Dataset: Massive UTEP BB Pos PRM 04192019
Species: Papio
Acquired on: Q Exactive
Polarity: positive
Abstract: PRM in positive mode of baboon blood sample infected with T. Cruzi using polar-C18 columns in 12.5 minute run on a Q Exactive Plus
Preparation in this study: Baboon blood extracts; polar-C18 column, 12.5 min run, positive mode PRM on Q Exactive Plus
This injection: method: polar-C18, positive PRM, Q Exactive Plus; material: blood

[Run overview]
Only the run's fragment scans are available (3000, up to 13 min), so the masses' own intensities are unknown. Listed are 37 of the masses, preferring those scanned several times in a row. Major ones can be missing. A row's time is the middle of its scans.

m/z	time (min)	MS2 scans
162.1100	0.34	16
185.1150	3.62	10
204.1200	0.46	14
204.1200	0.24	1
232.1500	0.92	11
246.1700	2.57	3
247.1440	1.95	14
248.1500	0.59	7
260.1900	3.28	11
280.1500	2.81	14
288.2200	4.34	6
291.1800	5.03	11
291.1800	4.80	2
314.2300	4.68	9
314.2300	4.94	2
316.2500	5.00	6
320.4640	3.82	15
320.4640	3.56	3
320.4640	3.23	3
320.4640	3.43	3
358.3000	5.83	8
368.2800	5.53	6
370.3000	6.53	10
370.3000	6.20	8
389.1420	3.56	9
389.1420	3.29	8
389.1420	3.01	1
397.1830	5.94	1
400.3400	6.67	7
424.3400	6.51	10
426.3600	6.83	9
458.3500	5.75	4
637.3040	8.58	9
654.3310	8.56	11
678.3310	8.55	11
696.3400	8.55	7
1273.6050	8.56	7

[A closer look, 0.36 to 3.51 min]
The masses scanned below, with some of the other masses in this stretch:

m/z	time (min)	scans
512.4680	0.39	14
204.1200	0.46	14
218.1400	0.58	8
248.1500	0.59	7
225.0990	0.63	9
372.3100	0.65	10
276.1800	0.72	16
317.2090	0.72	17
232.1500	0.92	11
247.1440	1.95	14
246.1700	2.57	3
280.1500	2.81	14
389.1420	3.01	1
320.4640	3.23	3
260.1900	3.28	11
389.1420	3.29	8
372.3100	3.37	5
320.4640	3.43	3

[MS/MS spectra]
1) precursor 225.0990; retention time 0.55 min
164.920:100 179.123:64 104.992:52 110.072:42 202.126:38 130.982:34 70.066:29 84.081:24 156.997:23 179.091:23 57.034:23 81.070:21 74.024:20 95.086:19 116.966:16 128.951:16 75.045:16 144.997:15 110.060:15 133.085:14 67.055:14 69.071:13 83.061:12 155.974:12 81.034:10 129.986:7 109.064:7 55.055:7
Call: Reads as inorganic or metal-containing ion. A better scan would help confirm this.

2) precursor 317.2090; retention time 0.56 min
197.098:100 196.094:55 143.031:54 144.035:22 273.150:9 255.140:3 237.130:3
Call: Ion formula probably C15H29N2O5+. A better scan would help confirm this. Some main peaks are unassigned, so the spectrum may be mixed.

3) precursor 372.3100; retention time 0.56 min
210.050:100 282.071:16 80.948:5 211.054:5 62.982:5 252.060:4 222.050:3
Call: Ion formula C21H42NO4+; adduct and structure open. A better scan would help confirm this. Some main peaks are unassigned, so the spectrum may be mixed.

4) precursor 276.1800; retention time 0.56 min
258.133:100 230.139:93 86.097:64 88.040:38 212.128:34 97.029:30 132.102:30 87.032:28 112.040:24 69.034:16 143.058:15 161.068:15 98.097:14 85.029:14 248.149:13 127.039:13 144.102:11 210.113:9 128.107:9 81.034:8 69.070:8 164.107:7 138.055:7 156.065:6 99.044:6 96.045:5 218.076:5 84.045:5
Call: Reads as inorganic or metal-containing ion. A better scan would help confirm this.

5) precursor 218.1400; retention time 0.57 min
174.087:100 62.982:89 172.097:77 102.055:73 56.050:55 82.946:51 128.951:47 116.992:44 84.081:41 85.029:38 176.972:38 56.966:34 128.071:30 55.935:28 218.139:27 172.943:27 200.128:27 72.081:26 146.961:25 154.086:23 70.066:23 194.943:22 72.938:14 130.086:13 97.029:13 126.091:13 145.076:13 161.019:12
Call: Ion formula C10H20NO4+; adduct and structure open. A better scan would help confirm this.

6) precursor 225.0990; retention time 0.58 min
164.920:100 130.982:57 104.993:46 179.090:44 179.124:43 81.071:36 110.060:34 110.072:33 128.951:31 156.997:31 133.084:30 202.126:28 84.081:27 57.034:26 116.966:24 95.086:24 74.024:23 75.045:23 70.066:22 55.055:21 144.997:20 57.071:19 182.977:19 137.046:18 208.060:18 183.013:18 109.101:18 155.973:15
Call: Reads as inorganic or metal-containing ion. A better scan would help confirm this.

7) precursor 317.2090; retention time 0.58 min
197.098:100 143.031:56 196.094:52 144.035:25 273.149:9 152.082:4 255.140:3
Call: Ion formula probably C15H29N2O5+. A better scan would help confirm this. Some main peaks are unassigned, so the spectrum may be mixed.

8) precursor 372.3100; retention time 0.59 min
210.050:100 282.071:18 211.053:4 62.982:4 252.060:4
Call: Ion formula probably C21H42NO4+. A better scan would help confirm this. Some main peaks are unassigned, so the spectrum may be mixed.

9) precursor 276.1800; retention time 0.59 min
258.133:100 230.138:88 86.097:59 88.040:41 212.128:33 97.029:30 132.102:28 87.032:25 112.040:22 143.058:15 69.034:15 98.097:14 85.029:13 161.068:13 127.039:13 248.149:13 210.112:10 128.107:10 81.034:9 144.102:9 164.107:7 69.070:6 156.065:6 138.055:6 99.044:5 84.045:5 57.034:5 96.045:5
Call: Reads as inorganic or metal-containing ion. A better scan would help confirm this.

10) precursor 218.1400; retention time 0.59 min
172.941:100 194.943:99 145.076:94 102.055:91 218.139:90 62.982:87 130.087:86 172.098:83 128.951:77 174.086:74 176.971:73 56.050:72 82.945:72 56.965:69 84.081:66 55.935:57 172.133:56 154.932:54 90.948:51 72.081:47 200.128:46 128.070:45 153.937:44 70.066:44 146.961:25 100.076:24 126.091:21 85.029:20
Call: Ion formula C10H20NO4+; adduct and structure open. A better scan would help confirm this.

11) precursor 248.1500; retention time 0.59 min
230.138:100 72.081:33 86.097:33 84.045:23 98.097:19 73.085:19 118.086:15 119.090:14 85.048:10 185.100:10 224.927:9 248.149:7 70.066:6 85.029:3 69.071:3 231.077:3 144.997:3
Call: Ion formula probably C11H22NO5+. A better scan would help confirm this.
Peak assignments: 70.066 C4H8N+; 72.081 C4H10N+; 84.045 C4H6NO+; 86.097 C5H12N+; 98.097 C6H12N+; 118.086 C5H12NO2+; 230.138 C11H20NO4+ loss of H2O; 248.149 precursor

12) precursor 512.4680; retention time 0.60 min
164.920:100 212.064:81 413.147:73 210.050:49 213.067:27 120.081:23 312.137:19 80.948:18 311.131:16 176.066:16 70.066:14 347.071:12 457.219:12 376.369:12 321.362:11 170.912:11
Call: Low-mass fragments fit 120.081 C8H10N+, 70.066 C4H8N+. Often a marker: 120.081 (phenylalanine immonium); isomers are possible. No confident formula. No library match.

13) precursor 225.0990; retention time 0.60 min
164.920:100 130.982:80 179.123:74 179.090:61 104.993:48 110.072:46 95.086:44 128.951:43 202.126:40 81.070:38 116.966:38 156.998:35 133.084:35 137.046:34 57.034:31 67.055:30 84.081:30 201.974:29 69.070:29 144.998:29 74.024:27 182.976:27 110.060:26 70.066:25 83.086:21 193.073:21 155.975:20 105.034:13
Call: Reads as inorganic or metal-containing ion. A better scan would help confirm this.

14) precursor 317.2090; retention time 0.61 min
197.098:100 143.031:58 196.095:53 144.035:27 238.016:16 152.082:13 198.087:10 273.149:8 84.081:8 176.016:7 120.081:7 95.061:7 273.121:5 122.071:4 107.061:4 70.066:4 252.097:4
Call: Ion formula probably C15H29N2O5+. A better scan would help confirm this. Some main peaks are unassigned, so the spectrum may be mixed.

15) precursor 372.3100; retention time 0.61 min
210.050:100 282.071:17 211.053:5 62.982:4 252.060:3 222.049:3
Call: Ion formula probably C21H42NO4+. A better scan would help confirm this. Some main peaks are unassigned, so the spectrum may be mixed.

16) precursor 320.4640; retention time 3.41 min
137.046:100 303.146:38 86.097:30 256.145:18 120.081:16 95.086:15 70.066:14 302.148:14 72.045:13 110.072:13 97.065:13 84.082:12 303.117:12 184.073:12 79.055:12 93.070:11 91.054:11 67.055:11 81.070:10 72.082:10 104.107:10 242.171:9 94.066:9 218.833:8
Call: Low-mass fragments fit 120.081 C8H10N+, 104.107 C5H14NO+, 95.086 C7H11+, 94.066 C6H8N+, 93.070 C7H9+, 91.054 C7H7+, 86.097 C5H12N+, 84.082 C5H10N+, 81.070 C6H9+, 79.055 C6H7+, 72.082 C4H10N+, 72.045 C3H6NO+, 70.066 C4H8N+, 67.055 C5H7+. Often a marker: 120.081 (phenylalanine immonium); isomers are possible. No confident formula. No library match.

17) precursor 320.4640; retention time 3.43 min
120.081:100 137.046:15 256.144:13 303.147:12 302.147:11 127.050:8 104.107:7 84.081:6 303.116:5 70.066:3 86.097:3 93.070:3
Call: Low-mass fragments fit 120.081 C8H10N+, 104.107 C5H14NO+, 84.081 C5H10N+. Often a marker: 120.081 (phenylalanine immonium); isomers are possible. No confident formula. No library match.

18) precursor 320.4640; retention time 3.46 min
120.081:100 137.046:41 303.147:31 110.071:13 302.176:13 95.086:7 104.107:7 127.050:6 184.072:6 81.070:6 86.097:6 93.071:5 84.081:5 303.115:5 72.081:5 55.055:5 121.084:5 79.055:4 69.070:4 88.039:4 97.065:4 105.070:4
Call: Low-mass fragments fit 120.081 C8H10N+, 104.107 C5H14NO+, 95.086 C7H11+, 93.071 C7H9+, 86.097 C5H12N+, 84.081 C5H10N+, 81.070 C6H9+, 72.081 C4H10N+. Often a marker: 120.081 (phenylalanine immonium); isomers are possible. No confident formula. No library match.

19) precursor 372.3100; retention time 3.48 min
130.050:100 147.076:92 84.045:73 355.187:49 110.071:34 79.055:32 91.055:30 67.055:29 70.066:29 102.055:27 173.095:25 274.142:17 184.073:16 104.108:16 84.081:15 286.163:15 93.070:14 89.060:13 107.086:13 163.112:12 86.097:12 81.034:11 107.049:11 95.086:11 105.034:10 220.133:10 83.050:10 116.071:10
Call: Ion formula probably C21H42NO4+. This spectrum alone may not be enough to confirm it.
Peak assignments: 67.055 C5H7+; 70.066 C4H8N+; 79.055 C6H7+; 81.034 C5H5O+; 83.050 C5H7O+; 84.045 C4H6NO+; 84.081 C5H10N+; 86.097 C5H12N+; 91.055 C7H7+; 93.070 C7H9+; 95.086 C7H11+; 102.055 C4H8NO2+; 104.108 C5H14NO+; 105.034 C7H5O+; 107.049 C7H7O+; 107.086 C8H11+; 116.071 C5H10NO2+; 130.050 C5H8NO3+; 163.112 C11H15O+; 173.095 C12H13O+

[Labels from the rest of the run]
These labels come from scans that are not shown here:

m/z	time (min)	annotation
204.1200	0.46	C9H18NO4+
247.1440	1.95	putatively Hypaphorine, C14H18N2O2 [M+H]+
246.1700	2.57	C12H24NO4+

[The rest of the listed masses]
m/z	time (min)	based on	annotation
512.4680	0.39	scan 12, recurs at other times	no label (perhaps background, or a peak's tail)
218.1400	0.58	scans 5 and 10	probably C10H20NO4+
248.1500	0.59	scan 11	tentatively C11H22NO5+
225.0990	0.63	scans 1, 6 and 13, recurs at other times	probably an inorganic or metal-containing ion (perhaps background, or a peak's tail)
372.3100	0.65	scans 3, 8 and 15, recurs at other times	probably C21H42NO4+ (the spectrum may be mixed) (perhaps background, or a peak's tail)
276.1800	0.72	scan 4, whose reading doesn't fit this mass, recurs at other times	no label (perhaps background, or a peak's tail)
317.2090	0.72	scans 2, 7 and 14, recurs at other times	tentatively C15H29N2O5+ (the spectrum may be mixed) (perhaps background, or a peak's tail)
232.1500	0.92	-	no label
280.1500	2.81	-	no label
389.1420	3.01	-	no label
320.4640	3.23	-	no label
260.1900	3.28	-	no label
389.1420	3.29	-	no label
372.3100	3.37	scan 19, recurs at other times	tentatively C21H42NO4+ (perhaps background, or a peak's tail)
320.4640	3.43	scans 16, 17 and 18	no label